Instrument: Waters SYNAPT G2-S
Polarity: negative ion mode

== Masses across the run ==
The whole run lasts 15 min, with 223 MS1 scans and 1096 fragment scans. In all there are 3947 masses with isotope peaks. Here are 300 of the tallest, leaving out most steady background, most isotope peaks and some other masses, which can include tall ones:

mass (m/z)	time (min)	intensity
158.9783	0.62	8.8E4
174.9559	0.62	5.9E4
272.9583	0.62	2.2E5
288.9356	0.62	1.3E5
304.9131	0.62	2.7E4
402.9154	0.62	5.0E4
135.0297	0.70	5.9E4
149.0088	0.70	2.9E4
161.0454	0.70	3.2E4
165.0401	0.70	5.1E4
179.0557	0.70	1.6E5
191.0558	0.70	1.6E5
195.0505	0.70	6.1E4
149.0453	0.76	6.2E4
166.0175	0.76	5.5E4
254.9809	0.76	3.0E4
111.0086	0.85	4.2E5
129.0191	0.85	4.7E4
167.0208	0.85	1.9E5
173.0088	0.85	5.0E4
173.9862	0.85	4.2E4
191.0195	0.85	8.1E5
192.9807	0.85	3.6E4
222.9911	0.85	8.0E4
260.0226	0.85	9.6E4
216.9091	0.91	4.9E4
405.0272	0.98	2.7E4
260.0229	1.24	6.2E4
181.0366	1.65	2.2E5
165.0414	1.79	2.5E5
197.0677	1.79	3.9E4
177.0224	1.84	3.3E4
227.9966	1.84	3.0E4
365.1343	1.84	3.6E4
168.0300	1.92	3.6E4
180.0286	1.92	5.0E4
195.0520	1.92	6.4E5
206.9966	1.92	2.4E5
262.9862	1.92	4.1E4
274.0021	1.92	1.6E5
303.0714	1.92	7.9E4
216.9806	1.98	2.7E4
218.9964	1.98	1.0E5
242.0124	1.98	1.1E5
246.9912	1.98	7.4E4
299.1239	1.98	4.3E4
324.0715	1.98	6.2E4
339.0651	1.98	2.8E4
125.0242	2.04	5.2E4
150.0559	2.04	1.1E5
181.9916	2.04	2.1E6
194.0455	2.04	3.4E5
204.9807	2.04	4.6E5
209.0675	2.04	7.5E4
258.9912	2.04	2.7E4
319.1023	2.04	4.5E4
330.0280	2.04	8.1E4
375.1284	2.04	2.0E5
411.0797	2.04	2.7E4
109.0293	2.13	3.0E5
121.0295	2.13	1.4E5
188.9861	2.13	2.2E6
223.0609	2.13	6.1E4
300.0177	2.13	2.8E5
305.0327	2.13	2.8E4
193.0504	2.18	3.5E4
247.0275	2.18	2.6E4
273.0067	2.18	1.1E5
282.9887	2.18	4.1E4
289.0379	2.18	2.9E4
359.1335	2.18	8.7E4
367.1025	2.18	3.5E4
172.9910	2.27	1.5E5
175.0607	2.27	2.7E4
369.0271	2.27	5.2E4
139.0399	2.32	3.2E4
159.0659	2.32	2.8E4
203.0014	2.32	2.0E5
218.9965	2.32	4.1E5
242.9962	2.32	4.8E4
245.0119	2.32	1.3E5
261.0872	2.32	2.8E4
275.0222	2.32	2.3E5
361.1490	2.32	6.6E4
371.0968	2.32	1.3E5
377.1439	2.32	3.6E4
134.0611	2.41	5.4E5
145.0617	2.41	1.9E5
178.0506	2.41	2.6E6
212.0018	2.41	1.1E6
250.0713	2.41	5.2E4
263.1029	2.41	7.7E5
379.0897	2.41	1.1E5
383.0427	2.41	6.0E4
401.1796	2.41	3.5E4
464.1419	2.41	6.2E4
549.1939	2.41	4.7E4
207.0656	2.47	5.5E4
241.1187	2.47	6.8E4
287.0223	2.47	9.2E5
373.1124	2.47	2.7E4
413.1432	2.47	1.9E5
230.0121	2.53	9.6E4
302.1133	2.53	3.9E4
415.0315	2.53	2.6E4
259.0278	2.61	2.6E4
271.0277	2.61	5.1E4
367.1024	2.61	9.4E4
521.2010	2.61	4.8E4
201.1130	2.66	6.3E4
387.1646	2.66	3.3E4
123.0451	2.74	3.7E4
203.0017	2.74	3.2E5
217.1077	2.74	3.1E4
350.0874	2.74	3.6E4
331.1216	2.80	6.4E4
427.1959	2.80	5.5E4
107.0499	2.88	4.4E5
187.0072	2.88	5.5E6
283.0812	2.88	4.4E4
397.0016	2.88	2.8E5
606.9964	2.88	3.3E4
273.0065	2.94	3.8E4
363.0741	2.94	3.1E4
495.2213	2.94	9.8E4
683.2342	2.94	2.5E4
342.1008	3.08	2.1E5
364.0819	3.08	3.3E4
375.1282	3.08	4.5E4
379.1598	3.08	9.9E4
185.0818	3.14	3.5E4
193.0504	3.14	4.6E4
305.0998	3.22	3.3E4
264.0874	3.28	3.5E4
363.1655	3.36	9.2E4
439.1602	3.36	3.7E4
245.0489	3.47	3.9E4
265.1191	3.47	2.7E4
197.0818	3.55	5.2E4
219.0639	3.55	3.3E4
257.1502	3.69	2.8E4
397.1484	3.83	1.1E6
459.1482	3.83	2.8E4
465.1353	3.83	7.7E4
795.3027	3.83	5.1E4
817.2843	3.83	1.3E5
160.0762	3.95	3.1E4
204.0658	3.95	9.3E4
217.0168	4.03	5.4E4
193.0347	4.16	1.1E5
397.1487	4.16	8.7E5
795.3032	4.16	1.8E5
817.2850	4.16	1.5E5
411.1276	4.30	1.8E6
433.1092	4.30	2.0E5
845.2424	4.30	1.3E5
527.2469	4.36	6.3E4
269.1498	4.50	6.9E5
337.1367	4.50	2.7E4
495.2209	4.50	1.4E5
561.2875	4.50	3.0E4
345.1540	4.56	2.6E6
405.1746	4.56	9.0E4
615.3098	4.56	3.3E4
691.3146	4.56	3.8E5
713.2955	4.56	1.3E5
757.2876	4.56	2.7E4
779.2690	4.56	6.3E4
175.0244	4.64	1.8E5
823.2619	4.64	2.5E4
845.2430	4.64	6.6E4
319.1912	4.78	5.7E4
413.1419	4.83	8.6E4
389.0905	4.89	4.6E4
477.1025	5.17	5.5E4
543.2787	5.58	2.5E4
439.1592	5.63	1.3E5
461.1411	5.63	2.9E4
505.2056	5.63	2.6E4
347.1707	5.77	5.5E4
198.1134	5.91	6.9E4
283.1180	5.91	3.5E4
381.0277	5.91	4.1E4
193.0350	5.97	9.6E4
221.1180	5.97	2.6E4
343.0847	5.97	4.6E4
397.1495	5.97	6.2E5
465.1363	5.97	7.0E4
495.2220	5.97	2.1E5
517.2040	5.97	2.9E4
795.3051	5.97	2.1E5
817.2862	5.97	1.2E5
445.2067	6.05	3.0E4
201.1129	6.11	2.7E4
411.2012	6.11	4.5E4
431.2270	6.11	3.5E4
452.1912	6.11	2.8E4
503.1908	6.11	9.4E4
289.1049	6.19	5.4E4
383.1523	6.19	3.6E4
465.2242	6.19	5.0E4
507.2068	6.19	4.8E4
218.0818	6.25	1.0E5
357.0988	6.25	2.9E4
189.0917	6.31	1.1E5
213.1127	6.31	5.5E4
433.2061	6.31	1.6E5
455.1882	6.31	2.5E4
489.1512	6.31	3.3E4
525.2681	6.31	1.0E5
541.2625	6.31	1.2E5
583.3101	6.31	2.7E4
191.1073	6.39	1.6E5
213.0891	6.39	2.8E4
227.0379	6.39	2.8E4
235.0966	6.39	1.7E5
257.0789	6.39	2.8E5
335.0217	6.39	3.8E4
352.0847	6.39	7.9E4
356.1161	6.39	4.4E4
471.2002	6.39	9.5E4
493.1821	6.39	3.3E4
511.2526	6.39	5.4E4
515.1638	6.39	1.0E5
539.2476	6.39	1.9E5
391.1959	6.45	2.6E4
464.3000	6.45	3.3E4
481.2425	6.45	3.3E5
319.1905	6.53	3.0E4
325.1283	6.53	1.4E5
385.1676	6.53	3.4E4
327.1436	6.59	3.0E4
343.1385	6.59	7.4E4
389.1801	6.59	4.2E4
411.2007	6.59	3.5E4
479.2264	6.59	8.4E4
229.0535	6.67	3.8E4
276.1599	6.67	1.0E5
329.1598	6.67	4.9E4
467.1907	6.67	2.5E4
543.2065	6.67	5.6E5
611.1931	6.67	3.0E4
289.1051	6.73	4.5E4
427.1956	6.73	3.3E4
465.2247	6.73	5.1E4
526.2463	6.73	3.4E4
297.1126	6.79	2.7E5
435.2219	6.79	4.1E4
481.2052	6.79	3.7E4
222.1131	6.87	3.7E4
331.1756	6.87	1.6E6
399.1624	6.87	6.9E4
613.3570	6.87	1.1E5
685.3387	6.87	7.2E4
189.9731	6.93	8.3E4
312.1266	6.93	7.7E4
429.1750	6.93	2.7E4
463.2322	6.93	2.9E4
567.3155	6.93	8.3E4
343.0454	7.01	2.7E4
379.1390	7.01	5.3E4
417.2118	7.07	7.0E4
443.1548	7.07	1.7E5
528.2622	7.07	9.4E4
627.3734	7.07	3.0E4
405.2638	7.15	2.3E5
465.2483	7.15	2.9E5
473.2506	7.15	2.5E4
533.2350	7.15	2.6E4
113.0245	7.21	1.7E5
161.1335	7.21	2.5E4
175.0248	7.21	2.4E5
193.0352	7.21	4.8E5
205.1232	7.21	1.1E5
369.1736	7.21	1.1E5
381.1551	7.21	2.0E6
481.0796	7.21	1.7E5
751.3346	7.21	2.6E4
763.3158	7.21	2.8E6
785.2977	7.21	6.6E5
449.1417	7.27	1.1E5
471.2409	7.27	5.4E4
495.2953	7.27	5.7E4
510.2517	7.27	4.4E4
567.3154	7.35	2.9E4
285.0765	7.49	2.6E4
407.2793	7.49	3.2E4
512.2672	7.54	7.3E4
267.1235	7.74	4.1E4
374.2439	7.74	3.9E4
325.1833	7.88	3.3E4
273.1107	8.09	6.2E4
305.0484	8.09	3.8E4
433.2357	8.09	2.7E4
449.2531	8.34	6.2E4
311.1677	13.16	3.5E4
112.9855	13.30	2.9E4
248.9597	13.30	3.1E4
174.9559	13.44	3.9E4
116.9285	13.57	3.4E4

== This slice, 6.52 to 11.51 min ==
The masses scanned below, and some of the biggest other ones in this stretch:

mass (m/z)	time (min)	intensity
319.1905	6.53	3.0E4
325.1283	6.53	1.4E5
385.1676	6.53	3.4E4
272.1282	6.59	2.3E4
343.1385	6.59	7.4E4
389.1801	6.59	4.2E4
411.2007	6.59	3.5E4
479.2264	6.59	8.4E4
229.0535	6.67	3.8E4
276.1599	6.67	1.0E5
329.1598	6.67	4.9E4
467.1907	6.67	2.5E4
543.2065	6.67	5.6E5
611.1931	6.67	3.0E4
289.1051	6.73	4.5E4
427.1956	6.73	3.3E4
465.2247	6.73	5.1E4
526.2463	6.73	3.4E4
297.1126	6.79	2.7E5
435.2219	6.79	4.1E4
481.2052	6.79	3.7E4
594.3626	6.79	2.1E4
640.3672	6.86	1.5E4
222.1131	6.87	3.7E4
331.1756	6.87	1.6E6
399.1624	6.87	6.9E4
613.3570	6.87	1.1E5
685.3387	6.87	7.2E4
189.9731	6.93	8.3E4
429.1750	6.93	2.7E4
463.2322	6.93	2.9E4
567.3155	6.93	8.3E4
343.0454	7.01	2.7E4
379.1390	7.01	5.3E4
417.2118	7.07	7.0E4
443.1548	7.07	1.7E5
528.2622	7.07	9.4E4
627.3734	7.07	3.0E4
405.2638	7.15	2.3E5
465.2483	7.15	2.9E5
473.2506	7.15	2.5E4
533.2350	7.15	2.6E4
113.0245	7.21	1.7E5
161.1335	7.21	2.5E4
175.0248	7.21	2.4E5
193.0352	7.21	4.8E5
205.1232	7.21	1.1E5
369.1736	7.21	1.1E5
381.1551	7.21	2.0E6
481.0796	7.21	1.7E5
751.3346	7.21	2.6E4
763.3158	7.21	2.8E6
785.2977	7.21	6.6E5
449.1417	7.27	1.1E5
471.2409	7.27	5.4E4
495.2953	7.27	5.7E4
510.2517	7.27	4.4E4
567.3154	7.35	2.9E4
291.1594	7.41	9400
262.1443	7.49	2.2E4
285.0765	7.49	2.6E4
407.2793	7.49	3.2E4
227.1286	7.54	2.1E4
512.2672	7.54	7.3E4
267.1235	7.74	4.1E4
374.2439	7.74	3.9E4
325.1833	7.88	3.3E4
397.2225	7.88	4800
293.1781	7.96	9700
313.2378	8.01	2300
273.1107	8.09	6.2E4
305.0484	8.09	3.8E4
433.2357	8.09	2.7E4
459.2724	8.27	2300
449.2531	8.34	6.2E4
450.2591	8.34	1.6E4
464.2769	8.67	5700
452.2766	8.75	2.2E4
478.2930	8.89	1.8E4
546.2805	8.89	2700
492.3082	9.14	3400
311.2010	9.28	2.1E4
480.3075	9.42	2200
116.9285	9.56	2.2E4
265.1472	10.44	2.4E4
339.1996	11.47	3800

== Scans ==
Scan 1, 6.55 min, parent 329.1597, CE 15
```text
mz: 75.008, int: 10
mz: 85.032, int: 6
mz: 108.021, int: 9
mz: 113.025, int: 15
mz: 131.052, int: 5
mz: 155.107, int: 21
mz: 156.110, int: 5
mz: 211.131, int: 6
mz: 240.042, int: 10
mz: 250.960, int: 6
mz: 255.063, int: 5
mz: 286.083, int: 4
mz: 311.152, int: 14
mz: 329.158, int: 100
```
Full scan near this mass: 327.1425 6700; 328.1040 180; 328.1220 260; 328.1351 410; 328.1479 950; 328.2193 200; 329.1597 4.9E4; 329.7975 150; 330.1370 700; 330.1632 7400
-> Tentative composition C16H25O7-. A better scan would help confirm this.

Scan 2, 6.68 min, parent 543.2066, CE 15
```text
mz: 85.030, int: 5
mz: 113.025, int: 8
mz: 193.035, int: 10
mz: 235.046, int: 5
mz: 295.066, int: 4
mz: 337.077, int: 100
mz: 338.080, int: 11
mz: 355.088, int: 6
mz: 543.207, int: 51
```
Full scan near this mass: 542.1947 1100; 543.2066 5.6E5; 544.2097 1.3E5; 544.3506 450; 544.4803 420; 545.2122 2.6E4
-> C25H35O13-; most likely C25H36O13 as [M-H]-. No structure assigned. Class: Organooxygen compounds.
Peak assignments:
- m/z 543.207 precursor
- m/z 355.088 C12H19O12-
- m/z 337.077 C12H17O11-
- m/z 295.066 C10H15O10-
- m/z 235.046 C8H11O8-
- m/z 193.035 C6H9O7-
- m/z 113.025 C5H5O3-
- m/z 85.030 C4H5O2-

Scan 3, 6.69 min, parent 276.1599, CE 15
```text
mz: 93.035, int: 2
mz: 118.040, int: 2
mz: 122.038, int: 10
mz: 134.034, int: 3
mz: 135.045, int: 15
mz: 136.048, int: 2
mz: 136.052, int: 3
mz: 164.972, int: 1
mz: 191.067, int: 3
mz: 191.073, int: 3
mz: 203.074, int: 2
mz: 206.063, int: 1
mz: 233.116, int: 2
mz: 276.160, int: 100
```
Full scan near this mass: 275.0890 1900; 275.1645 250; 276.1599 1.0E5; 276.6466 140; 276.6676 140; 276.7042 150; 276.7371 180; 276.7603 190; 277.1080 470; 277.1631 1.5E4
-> Tentative composition C16H22NO3-.
Peak assignments:
- m/z 276.160 precursor
- m/z 135.045 C8H7O2-
- m/z 93.035 C6H5O-

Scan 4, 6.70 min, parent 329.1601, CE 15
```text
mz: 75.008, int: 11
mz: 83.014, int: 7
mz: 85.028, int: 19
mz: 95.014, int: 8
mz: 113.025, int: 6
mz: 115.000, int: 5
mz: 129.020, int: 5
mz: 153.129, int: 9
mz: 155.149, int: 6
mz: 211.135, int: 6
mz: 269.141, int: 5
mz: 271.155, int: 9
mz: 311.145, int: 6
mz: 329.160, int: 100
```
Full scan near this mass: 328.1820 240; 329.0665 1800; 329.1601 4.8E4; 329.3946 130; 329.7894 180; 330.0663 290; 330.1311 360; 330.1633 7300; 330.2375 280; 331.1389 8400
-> Tentative composition C16H25O7-.
Peak assignments:
- m/z 329.160 precursor
- m/z 271.155 C14H23O5- (C2H2O2 lost)
- m/z 269.141 C14H21O5- (C2H4O2 lost)
- m/z 211.135 C12H19O3-
- m/z 153.129 C10H17O-
- m/z 129.020 C5H5O4-
- m/z 113.025 C5H5O3-
- m/z 95.014 C5H3O2-
- m/z 85.028 C4H5O2-
- m/z 83.014 C4H3O2-
- m/z 75.008 C2H3O3-

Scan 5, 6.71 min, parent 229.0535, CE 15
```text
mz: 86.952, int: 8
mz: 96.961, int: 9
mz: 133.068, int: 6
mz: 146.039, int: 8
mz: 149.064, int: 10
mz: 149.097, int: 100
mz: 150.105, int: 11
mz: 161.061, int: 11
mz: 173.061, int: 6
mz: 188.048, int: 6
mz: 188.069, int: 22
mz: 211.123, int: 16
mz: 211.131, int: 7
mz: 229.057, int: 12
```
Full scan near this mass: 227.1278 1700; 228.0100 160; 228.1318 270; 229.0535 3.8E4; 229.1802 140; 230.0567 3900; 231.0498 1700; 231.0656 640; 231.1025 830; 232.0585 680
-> C10H13O4S-; most likely C10H14O4S as [M-H]-. No structure assigned. Class: Organic sulfuric acids and derivatives. A better scan would help confirm this.
Peak assignments:
- m/z 229.057 precursor
- m/z 161.061 C10H9O2-
- m/z 149.097 C10H13O- (SO3 lost)
- m/z 96.961 HO4S-
Possible structures for C10H14O4S [M-H]- (probability):
- (2-methyl-5-propan-2-ylphenyl) hydrogen sulfate, Cc1ccc(C(C)C)cc1OS(=O)(=O)O: 0.08
- CC(C)(C)c1cccc(OS(=O)(=O)O)c1 (in silico): 0.05
- thymol sulfate, Cc1ccc(C(C)C)c(OS(=O)(=O)O)c1: 0.03
- other: 0.84

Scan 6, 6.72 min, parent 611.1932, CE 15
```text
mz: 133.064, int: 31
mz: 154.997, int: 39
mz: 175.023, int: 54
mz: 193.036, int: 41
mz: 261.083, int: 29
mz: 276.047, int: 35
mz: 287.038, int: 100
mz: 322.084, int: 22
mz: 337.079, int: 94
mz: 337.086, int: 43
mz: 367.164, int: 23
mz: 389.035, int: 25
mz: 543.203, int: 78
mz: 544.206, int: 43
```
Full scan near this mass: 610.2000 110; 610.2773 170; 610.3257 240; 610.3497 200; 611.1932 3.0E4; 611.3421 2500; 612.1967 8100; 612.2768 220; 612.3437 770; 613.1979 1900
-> Elutes with scan 2, and together they fit one molecule, C25H36O13, as [M-H]- there and [M-H+HCOONa]- here. The ion is then C26H36NaO15-.
Peak assignments:
- m/z 367.164 C15H27O10-
- m/z 287.038 C9H12NaO9-
- m/z 261.083 C7H17O10-
- m/z 193.036 C6H9O7-
- m/z 175.023 C4H8NaO6-
- m/z 154.997 C4H4NaO5-
- m/z 133.064 C7H10NaO-

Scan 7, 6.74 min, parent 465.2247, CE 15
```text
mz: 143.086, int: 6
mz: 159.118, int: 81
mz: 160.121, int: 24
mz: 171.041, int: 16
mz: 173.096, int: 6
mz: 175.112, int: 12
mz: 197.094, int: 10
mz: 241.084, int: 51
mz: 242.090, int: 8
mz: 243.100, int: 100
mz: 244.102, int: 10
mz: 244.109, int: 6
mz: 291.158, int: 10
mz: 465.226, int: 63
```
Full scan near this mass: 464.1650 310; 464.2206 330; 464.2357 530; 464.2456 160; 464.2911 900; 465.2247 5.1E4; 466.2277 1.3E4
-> Candidate ion formulas, none certain: C23H33N2O8- 0.23.

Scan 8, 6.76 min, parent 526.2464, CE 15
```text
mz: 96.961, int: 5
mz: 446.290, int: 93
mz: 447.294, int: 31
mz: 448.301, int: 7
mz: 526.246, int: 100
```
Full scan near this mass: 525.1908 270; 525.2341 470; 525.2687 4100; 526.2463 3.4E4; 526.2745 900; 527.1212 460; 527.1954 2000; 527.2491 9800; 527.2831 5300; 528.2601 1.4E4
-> Tentative composition C26H40NO8S-.
Peak assignments:
- m/z 526.246 precursor
- m/z 446.290 C26H40NO5- (SO3 lost)
- m/z 96.961 HO4S-

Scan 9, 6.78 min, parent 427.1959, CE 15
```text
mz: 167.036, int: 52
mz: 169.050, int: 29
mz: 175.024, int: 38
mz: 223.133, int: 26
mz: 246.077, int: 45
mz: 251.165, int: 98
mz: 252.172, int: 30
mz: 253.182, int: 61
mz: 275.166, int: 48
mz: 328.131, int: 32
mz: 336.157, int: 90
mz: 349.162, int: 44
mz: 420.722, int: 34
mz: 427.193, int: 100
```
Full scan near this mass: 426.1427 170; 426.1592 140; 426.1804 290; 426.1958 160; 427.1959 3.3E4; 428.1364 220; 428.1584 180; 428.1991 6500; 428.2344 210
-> Losses from the precursor: C6H8O6 to 251.165.

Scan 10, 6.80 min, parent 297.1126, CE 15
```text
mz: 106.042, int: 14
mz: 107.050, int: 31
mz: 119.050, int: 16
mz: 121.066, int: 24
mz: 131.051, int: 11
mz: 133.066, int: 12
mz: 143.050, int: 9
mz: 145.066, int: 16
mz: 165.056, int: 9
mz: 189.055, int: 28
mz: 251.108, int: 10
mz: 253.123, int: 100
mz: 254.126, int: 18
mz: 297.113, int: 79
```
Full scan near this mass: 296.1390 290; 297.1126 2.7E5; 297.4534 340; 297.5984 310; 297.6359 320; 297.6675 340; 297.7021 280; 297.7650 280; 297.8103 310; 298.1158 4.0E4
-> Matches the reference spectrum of Enterolactone. Formula C18H18O4, ion [M-H]-, structure O=C1OCC(Cc2cccc(O)c2)C1Cc1cccc(O)c1. Compound class: Lignans, neolignans and related compounds > Furanoid lignans.
Peak assignments:
- m/z 297.113 precursor
- m/z 253.123 C17H17O2- (CO2 lost)
- m/z 251.108 C17H15O2- (CH2O2 lost)
- m/z 189.055 C11H9O3-
- m/z 165.056 C9H9O3-
- m/z 145.066 C10H9O-
- m/z 143.050 C10H7O-
- m/z 133.066 C9H9O-
- m/z 131.051 C9H7O-
- m/z 121.066 C8H9O-
- m/z 119.050 C8H7O-
- m/z 107.050 C7H7O- from *Cc1cccc(O)c1

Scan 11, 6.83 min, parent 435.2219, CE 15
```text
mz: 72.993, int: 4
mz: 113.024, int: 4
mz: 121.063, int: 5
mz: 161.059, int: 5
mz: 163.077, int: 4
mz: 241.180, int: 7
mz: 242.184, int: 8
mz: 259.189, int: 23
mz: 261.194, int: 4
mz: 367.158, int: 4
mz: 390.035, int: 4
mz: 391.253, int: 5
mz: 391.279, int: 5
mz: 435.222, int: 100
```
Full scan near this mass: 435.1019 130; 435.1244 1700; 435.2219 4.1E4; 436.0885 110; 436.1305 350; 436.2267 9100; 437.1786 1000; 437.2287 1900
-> Losses from the precursor: C5H8 to 367.158, C6H8O6 to 259.189.

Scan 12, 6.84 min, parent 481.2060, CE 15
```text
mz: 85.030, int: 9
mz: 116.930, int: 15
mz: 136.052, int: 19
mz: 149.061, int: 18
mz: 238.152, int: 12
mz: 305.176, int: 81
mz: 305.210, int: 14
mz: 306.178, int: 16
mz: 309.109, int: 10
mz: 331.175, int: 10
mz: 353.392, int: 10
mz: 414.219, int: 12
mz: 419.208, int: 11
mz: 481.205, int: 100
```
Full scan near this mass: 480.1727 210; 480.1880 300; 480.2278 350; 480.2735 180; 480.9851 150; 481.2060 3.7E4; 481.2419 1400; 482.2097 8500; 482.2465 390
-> Tentative composition C24H33O10-. A better scan would help confirm this.
Peak assignments:
- m/z 481.205 precursor
- m/z 419.208 C23H31O7- (CH2O3 lost)
- m/z 331.175 C16H27O7-
- m/z 305.210 C19H29O3-
- m/z 305.176 C18H25O4-
- m/z 149.061 C9H9O2-
- m/z 85.030 C4H5O2-

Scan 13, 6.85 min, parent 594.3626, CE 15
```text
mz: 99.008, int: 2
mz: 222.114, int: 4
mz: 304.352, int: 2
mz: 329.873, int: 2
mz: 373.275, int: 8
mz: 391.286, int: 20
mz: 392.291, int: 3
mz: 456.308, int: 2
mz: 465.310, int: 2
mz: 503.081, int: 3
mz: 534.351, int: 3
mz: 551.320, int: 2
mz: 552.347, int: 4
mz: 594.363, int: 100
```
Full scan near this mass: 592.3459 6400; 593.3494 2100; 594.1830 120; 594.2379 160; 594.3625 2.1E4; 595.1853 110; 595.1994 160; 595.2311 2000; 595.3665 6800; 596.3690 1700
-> C32H52NO9-; most likely C32H53NO9 as [M-H]-. No structure assigned. Class: Steroids and steroid derivatives. A better scan would help confirm this.
Peak assignments:
- m/z 594.363 precursor
- m/z 551.320 C30H47O9- (C2H5N lost)
- m/z 465.310 C23H45O9-
- m/z 391.286 C24H39O4-
- m/z 373.275 C24H37O3-
- m/z 222.114 C12H16NO3-
- m/z 99.008 C4H3O3-
Possible structures for C32H53NO9 [M-H]- (probability):
- CC(=O)NC1C(OC2CCC3(C)C(CCC4C3CC(O)C3(C)C(C(C)CCC(=O)O)CCC43)C2)OC(CO)C(O)C1O: 0.15
- CC(=O)NC1C(OC2CC3C4CCC(C(C)CCC(=O)O)C4(C)CCC3C3(C)CCC(O)CC23)OC(CO)C(O)C1O: 0.11
- CC(=O)NC1C(OC2CCC3(C)C(C2)CC(O)C2C3CCC3(C)C(C(C)CCC(=O)O)CCC23)OC(CO)C(O)C1O: 0.08
- CC(=O)NC1C(OC2CC3CC(O)CCC3(C)C3CCC4(C)C(C(C)CCC(=O)O)CCC4C23)OC(CO)C(O)C1O: 0.08
- other: 0.58

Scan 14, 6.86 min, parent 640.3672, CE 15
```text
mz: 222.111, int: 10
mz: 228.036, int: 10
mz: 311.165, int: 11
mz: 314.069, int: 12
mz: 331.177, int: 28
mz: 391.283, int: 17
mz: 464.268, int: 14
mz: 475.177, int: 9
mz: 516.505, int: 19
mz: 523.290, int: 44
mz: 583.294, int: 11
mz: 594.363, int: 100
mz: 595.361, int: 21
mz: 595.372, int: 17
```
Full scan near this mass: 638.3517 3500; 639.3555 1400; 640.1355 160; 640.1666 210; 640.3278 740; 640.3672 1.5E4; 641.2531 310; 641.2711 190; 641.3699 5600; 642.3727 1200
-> The ion is C33H54NO11-. Class: Steroids and steroid derivatives. A better scan would help confirm this.
Peak assignments:
- m/z 594.363 C32H52NO9- (CH2O2 lost)
- m/z 523.290 C28H43O9-
- m/z 464.268 C25H38NO7-
- m/z 391.283 C24H39O4-
- m/z 331.177 C16H27O7-
- m/z 314.069 C16H12NO6-
- m/z 311.165 C20H23O3-
- m/z 228.036 C5H10NO9-

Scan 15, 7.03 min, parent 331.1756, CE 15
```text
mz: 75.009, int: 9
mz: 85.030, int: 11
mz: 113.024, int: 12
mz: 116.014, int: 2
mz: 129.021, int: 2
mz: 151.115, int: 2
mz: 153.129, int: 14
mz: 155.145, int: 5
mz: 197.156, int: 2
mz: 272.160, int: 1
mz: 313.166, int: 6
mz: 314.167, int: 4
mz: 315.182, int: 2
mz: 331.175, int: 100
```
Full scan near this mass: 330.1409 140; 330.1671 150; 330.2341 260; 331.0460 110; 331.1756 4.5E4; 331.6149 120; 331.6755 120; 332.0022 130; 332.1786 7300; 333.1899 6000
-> [M-H]- of C16H28O7; a weak lead is CC1CCC(C(C)C)C(OC2OC(C(=O)O)C(O)C(O)C2O)C1 or something close to it.
Peak assignments:
- m/z 331.175 precursor
- m/z 313.166 C16H25O6- (H2O lost)
- m/z 197.156 C12H21O2-
- m/z 155.145 C10H19O-
- m/z 153.129 C10H17O-
- m/z 129.021 C5H5O4-
- m/z 113.024 C5H5O3-
- m/z 85.030 C4H5O2-
- m/z 75.009 C2H3O3-
Possible structures for C16H28O7 [M-H]- (probability):
- CC1CCC(C(C)C)C(OC2OC(C(=O)O)C(O)C(O)C2O)C1: 0.35
- other: 0.65

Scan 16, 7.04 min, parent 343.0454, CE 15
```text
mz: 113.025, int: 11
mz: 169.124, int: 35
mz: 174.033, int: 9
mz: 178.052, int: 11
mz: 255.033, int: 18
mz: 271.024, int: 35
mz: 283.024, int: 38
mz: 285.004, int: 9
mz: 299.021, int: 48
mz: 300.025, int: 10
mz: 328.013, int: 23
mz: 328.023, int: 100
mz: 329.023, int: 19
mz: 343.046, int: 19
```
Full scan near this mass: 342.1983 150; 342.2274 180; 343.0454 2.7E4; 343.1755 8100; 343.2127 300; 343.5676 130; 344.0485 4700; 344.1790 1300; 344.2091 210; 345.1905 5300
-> The ion is C17H11O8-.
Peak assignments:
- m/z 343.046 precursor
- m/z 113.025 C5H5O3-

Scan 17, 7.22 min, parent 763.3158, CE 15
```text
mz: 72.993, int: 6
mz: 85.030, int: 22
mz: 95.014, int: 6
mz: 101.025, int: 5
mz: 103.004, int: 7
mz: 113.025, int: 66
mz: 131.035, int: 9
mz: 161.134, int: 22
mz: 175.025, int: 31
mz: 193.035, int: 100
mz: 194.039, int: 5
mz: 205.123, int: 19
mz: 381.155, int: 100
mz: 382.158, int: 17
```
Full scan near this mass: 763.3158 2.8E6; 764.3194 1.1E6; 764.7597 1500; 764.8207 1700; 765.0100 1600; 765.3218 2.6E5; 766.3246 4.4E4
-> The ion is C38H51O16-. Class: Organooxygen compounds. This ion alone may not settle the call.
Peak assignments:
- m/z 381.155 C19H25O8-
- m/z 205.123 C13H17O2-
- m/z 193.035 C6H9O7-
- m/z 175.025 C6H7O6-
- m/z 161.134 C12H17-
- m/z 131.035 C5H7O4-
- m/z 113.025 C5H5O3-
- m/z 103.004 C3H3O4-
- m/z 101.025 C4H5O3-
- m/z 95.014 C5H3O2-
- m/z 85.030 C4H5O2-
- m/z 72.993 C2HO3-

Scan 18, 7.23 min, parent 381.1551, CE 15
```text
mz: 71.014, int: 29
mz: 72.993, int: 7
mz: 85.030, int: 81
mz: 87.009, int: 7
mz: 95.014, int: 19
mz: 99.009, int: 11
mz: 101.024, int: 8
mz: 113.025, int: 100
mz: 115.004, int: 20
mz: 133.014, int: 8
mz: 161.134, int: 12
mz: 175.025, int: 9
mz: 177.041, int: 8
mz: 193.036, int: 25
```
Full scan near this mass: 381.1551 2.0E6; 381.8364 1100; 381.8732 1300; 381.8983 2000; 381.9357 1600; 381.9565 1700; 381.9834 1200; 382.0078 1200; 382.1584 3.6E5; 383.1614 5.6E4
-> Comes out with scan 17, which has this ion among its fragments, so it may be a piece formed before the scan. Going by this scan only: C19H25O8-; most likely C19H26O8 as [M-H]-. No structure assigned. Class: Organooxygen compounds.
Peak assignments:
- m/z 193.036 C6H9O7-
- m/z 177.041 C6H9O6-
- m/z 175.025 C6H7O6-
- m/z 161.134 C12H17-
- m/z 133.014 C4H5O5-
- m/z 115.004 C4H3O4-
- m/z 113.025 C5H5O3-
- m/z 101.024 C4H5O3-
- m/z 99.009 C4H3O3-
- m/z 95.014 C5H3O2-
- m/z 87.009 C3H3O3-
- m/z 85.030 C4H5O2-
- m/z 72.993 C2HO3-
- m/z 71.014 C3H3O2-
Possible structures for C19H26O8 [M-H]- (probability):
- CC(C)Cc1ccc(C(C)C(=O)OC2OC(C(=O)O)C(O)C(O)C2O)cc1: 0.50
- other: 0.50

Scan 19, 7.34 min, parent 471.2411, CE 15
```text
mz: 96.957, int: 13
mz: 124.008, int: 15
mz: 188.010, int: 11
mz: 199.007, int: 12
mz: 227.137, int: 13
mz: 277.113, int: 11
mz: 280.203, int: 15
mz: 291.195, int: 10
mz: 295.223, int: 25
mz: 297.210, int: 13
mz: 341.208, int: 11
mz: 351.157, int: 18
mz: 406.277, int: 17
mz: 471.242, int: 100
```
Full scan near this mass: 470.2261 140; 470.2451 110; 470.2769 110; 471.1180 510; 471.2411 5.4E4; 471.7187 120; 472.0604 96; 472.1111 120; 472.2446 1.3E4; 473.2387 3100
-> The ion is C24H39O7S-. A better scan would help confirm this.

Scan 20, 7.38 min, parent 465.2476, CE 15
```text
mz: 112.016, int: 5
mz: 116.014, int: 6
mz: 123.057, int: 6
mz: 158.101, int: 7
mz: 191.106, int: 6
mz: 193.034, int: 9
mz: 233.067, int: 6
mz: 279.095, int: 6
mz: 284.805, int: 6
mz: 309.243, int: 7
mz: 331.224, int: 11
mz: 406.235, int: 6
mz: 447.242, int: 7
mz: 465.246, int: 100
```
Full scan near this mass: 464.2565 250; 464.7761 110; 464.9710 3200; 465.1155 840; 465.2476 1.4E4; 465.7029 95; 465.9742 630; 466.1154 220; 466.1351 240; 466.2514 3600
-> Tentative composition C25H37O8-. A better scan would help confirm this.

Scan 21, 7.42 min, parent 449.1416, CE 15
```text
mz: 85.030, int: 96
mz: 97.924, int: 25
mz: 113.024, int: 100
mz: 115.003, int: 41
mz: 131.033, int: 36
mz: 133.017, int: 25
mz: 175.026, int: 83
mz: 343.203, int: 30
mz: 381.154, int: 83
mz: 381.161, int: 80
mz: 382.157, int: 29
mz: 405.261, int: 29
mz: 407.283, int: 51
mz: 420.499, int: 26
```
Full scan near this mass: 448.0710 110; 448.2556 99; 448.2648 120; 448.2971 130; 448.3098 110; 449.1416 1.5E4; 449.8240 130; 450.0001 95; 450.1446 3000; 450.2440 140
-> C20H26NaO10-; most likely C19H26O8 as [M-H+HCOONa]-. No structure assigned. Class: Organooxygen compounds. This ion alone may not settle the call.
Peak assignments:
- m/z 175.026 C6H7O6-
- m/z 131.033 C3H8NaO4-
- m/z 115.003 C4H3O4-
- m/z 113.024 C5H5O3-
- m/z 85.030 C4H5O2-

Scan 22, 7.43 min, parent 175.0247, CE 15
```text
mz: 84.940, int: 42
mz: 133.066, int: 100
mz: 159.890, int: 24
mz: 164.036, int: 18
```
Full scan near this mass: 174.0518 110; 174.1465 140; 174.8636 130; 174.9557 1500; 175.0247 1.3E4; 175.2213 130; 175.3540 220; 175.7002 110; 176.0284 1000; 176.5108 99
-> This mass peaks at the same time as that of scan 17, whose fragments include this mass, so it may be a piece formed before the scan. Going by this scan only: Tentative composition C6H7O6-. Some main peaks are unassigned, so the spectrum may be mixed.

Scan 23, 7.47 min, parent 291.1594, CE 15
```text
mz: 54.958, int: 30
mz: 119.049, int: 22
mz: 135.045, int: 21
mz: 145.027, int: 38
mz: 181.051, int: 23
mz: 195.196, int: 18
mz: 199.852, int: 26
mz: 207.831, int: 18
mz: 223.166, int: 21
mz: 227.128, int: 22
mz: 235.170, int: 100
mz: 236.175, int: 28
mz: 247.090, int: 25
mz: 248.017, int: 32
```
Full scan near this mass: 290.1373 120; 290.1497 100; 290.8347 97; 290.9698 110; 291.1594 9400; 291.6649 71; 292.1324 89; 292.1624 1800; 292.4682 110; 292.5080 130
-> Tentative composition C17H23O4-. Some main peaks are unassigned, so the spectrum may be mixed.

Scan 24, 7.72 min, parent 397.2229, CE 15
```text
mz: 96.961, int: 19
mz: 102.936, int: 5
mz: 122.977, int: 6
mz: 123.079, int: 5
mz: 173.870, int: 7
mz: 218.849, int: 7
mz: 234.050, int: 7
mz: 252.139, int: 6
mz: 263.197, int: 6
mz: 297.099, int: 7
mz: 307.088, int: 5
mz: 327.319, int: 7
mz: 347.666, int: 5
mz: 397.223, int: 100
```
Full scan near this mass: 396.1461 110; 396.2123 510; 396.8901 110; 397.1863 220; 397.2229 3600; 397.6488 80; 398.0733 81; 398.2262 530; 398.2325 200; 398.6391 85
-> Tentative composition C21H33O7-. A better scan would help confirm this.

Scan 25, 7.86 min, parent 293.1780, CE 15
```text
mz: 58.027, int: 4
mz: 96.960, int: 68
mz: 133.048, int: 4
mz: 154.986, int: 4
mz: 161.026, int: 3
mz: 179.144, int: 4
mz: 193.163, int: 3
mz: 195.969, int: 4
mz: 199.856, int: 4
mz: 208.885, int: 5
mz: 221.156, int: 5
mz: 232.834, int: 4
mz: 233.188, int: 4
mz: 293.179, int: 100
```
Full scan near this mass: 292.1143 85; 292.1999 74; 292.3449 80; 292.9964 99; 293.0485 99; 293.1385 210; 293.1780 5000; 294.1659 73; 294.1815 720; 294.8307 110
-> C14H29O4S-; most likely C14H30O4S as [M-H]-. No structure assigned. Class: Organic sulfuric acids and derivatives.
Peak assignments:
- m/z 293.179 precursor
- m/z 221.156 C14H21O2-
- m/z 179.144 C12H19O-
- m/z 96.960 HO4S-
Possible structures for C14H30O4S [M-H]- (probability):
- sodium-tetradecyl-sulfate, CCCCC(CC)CCC(CC(C)C)OS(=O)(=O)O: 0.38
- tetradecan-2-yl hydrogen sulfate, CCCCCCCCCCCCC(C)OS(=O)(=O)O: 0.06
- 7-methyltridecyl hydrogen sulfate, CCCCCCC(C)CCCCCCOS(=O)(=O)O: 0.05
- tetradecan-3-yl hydrogen sulfate, CCCCCCCCCCCC(CC)OS(=O)(=O)O: 0.05
- Myristyl sulfate, CCCCCCCCCCCCCCOS(=O)(=O)O: 0.04
- other: 0.42

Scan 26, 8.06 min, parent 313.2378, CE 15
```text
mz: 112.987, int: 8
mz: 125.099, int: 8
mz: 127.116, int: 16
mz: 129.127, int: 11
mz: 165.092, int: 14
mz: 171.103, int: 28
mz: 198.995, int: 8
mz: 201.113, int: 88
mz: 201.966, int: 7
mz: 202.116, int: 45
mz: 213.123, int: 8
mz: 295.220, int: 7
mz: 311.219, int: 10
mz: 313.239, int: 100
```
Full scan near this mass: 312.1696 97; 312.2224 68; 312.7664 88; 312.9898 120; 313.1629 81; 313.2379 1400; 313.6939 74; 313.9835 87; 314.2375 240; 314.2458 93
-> C18H33O4-; most likely C18H34O4 as [M-H]-. No structure assigned.
Peak assignments:
- m/z 313.239 precursor
- m/z 201.113 C10H17O4-
- m/z 171.103 C9H15O3-
- m/z 165.092 C10H13O2-

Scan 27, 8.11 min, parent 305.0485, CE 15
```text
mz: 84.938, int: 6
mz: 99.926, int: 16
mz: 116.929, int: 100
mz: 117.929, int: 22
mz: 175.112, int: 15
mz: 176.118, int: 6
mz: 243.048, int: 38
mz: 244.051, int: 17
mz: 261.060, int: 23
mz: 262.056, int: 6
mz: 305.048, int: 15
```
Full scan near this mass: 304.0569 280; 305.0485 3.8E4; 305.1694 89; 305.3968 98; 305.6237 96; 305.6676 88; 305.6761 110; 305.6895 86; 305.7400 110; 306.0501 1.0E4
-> Likely inorganic or metal-containing ion.

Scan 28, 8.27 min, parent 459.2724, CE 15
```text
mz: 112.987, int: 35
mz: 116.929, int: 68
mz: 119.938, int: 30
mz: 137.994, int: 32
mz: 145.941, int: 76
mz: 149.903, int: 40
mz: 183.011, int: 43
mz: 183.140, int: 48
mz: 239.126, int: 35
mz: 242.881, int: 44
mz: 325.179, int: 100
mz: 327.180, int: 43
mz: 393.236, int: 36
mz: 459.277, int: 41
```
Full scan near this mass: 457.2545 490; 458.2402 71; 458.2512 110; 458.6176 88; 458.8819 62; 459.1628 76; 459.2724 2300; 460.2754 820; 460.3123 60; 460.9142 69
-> Tentative composition C25H40NaO6-. This ion alone may not settle the call. Some main peaks are unassigned, so the spectrum may be mixed.

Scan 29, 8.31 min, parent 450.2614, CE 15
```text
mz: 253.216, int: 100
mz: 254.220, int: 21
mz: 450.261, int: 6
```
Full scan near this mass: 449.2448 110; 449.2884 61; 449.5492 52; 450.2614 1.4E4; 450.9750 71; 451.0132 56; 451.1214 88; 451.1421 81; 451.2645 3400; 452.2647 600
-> [M-H]- of LPE 16:1, C21H42NO7P (rule-based lipid annotation).
Peak assignments:
- m/z 450.261 precursor
- m/z 253.216 C16H29O2-

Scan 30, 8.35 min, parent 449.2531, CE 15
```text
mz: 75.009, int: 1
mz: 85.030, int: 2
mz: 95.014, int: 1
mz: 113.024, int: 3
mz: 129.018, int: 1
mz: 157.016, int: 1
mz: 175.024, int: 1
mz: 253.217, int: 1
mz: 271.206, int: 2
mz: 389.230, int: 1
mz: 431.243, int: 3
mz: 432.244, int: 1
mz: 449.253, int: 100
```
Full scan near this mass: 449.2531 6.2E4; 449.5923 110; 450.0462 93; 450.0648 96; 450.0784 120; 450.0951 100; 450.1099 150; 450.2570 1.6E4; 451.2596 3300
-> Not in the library, but it fragments like Androsterone glucuronide (CC12CCC3C(CCC4CC(OC5OC(C(=O)O)C(O)C(O)C5O)CCC43C)C1CCC2=O) offset by -15.9949 = -O. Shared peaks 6, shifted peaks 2. Likely C25H38O7, observed as [M-H]-. The scaffold is a hypothesis.
Peak assignments:
- m/z 449.253 precursor
- m/z 431.243 C25H35O6- (H2O lost)
- m/z 175.024 C6H7O6-
- m/z 157.016 C6H5O5-
- m/z 113.024 C5H5O3-
- m/z 95.014 C5H3O2-
- m/z 85.030 C4H5O2-
- m/z 75.009 C2H3O3-

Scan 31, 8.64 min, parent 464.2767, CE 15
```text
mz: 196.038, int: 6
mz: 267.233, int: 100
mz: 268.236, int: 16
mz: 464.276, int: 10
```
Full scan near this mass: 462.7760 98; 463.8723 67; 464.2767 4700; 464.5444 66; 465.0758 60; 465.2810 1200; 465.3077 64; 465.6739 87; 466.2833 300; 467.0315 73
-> lysophosphatidylethanolamine; LPE 17:1; C22H44NO7P; [M-H]-.
Peak assignments:
- m/z 464.276 precursor
- m/z 267.233 C17H31O2-
- m/z 196.038 C5H11NO5P-

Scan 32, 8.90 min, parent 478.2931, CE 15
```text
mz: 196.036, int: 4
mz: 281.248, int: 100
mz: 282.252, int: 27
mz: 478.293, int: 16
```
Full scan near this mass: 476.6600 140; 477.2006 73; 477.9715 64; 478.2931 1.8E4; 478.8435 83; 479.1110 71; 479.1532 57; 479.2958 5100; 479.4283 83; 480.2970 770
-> Lipid: LPE 18:1 (C23H46NO7P, [M-H]-).
Peak assignments:
- m/z 478.293 precursor
- m/z 281.248 C18H33O2-

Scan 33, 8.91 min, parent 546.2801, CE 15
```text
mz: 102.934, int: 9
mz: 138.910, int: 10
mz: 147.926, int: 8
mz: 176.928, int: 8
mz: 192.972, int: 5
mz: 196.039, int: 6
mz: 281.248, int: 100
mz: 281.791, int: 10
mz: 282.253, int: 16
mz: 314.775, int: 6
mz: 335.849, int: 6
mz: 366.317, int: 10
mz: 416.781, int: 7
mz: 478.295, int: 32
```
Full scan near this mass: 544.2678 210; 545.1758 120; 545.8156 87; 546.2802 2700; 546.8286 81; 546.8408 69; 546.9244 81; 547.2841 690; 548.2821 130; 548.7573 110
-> Elutes with scan 32, and the two masses fit one molecule, C23H46NO7P, as [M-H]- there and [M-H+HCOONa]- here. Likely the lipid LPE 18:1 (C23H46NO7P, [M-H+HCOONa]-). This ion alone may not settle the call.

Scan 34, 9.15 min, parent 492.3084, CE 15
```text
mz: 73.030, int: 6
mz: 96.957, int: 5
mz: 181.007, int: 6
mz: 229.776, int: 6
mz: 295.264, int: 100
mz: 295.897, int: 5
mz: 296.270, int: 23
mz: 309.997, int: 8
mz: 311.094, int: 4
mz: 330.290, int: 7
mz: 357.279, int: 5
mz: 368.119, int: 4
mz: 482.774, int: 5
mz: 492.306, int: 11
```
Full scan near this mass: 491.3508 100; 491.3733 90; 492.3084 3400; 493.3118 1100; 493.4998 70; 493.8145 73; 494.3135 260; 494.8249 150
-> A weak lead: LPE 19:1, C24H48NO7P, [M-H]-.
Peak assignments:
- m/z 492.306 precursor
- m/z 295.264 C19H35O2-
- m/z 181.007 C8H6O3P-
- m/z 73.030 C3H5O2-

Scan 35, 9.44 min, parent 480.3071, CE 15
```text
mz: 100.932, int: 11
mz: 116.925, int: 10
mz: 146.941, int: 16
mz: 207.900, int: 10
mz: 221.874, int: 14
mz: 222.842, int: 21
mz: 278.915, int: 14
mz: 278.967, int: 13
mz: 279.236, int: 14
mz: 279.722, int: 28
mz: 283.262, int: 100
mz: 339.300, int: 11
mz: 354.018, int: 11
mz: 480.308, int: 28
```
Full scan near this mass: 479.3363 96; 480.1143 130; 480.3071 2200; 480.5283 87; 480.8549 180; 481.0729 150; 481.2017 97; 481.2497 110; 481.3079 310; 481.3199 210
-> Tentative composition C23H47NO7P-.

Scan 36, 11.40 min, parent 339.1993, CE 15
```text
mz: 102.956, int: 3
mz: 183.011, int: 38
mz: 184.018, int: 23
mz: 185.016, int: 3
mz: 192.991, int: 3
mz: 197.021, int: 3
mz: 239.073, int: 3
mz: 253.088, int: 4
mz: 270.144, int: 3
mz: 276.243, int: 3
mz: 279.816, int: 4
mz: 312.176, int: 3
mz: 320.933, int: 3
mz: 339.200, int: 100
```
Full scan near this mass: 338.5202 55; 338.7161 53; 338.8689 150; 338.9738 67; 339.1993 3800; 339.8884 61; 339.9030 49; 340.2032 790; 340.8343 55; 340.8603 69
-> Tentative composition C19H31O3S-.
Peak assignments:
- m/z 339.200 precursor
- m/z 183.011 C8H7O3S-

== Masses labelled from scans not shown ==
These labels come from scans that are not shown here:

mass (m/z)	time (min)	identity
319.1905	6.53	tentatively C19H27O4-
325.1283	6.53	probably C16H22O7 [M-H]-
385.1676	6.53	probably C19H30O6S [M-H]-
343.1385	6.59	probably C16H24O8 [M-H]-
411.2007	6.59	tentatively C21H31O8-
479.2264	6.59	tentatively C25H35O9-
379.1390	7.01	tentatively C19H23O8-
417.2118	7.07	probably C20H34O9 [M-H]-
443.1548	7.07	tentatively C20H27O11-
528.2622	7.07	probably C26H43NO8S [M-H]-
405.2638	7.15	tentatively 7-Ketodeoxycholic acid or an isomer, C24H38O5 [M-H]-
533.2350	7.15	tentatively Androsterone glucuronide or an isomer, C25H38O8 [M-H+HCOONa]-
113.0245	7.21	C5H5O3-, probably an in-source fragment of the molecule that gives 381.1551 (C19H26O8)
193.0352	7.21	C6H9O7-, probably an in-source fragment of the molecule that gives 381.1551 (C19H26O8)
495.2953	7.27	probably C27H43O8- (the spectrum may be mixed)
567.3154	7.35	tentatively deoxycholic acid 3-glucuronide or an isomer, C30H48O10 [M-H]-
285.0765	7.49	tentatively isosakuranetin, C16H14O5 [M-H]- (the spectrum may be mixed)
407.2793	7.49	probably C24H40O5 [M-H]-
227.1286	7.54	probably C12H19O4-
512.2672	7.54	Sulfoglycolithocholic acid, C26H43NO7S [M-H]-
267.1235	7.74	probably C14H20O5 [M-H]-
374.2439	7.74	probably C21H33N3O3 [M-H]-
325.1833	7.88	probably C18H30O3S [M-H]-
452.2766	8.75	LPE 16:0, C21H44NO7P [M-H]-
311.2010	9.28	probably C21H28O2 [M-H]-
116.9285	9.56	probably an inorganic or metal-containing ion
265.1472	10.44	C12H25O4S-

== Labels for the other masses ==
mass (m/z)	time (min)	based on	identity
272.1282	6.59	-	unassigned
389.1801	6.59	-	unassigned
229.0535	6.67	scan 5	probably C10H14O4S [M-H]-
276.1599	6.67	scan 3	tentatively C16H22NO3-
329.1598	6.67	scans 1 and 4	tentatively C16H25O7-
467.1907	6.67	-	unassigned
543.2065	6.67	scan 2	probably C25H36O13 [M-H]-
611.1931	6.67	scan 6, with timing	probably [M-H+HCOONa]- of the molecule that gives 543.2065 (C25H36O13)
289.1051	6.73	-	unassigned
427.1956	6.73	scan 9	unassigned
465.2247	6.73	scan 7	unassigned
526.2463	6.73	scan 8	tentatively C26H40NO8S-
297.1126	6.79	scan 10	putatively Enterolactone, C18H18O4 [M-H]-
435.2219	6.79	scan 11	unassigned
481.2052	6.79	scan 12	tentatively C24H33O10-
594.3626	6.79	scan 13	probably C32H53NO9 [M-H]-
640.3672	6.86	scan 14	probably C33H54NO11-
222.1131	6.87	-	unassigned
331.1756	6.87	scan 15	tentatively CC1CCC(C(C)C)C(OC2OC(C(=O)O)C(O)C(O)C2O)C1 or an isomer, C16H28O7 [M-H]-
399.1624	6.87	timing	probably [M-H+HCOONa]- of the molecule that gives 331.1756 (tentatively CC1CCC(C(C)C)C(OC2OC(C(=O)O)C(O)C(O)C2O)C1 or an isomer)
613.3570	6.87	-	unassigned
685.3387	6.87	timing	probably [2M+Na-2H]- of the molecule that gives 331.1756 (tentatively CC1CCC(C(C)C)C(OC2OC(C(=O)O)C(O)C(O)C2O)C1 or an isomer)
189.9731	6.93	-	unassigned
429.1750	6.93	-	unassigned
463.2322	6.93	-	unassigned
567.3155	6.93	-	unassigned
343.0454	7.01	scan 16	C17H11O8-
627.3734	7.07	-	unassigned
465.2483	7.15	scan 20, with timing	probably [M-H]- of the molecule that gives 533.2350 (tentatively Androsterone glucuronide or an isomer)
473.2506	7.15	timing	probably [M-H+HCOONa]- of the molecule that gives 405.2638 (tentatively 7-Ketodeoxycholic acid or an isomer)
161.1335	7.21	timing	probably an in-source fragment of the molecule that gives 381.1551 (C19H26O8)
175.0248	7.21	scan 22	tentatively C6H7O6- (the spectrum may be mixed)
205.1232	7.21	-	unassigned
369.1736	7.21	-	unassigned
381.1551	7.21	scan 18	probably C19H26O8 [M-H]-
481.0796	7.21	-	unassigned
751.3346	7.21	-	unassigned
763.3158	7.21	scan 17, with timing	probably [2M-H]- of the molecule that gives 381.1551 (C19H26O8)
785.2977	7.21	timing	probably [2M+Na-2H]- of the molecule that gives 381.1551 (C19H26O8)
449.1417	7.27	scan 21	probably C19H26O8 [M-H+HCOONa]-
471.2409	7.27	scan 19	probably C24H39O7S-
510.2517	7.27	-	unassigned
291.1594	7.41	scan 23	tentatively C17H23O4- (the spectrum may be mixed)
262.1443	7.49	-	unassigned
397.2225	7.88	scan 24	tentatively C21H33O7-
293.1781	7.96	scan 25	probably C14H30O4S [M-H]-
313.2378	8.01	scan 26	probably C18H34O4 [M-H]-
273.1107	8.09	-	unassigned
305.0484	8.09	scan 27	probably an inorganic or metal-containing ion
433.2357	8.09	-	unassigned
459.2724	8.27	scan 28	tentatively C25H40NaO6- (the spectrum may be mixed)
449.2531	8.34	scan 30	probably C25H38O7 [M-H]-
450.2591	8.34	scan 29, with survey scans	probably an isotope peak of 449.2531, and not the ion that its scan alone suggests
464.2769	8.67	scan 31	LPE 17:1, C22H44NO7P [M-H]-
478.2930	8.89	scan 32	LPE 18:1, C23H46NO7P [M-H]-
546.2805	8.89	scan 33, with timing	probably [M-H+HCOONa]- of the molecule that gives 478.2930 (LPE 18:1)
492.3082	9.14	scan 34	tentatively LPE 19:1, C24H48NO7P [M-H]-
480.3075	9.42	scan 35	tentatively C23H47NO7P-
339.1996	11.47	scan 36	tentatively C19H31O3S-

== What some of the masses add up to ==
- At 6.67 min, 2 masses probably come from one molecule, C25H36O13: 543.2065 [M-H]- and 611.1931 [M-H+HCOONa]-.
- At 6.87 min, 3 masses probably come from one molecule, tentatively CC1CCC(C(C)C)C(OC2OC(C(=O)O)C(O)C(O)C2O)C1 or an isomer (C16H28O7): 331.1756 [M-H]-, 399.1624 [M-H+HCOONa]- and 685.3387 [2M+Na-2H]-.
- At 7.15 min, 2 masses probably come from one molecule, tentatively 7-Ketodeoxycholic acid or an isomer (C24H38O5): 405.2638 [M-H]- and 473.2506 [M-H+HCOONa]-.
- At 7.15 min, 2 masses probably come from one molecule, tentatively Androsterone glucuronide or an isomer (C25H38O8): 533.2350 [M-H+HCOONa]- and 465.2483 [M-H]-.
- At 7.21 min, 6 masses probably come from one molecule, C19H26O8: 381.1551 [M-H]-, 763.3158 [2M-H]-, 785.2977 [2M+Na-2H]-, 113.0245 fragment, 161.1335 fragment and 193.0352 fragment.
- At 8.89 min, 2 masses probably come from one molecule, LPE 18:1 (C23H46NO7P): 478.2930 [M-H]- and 546.2805 [M-H+HCOONa]-.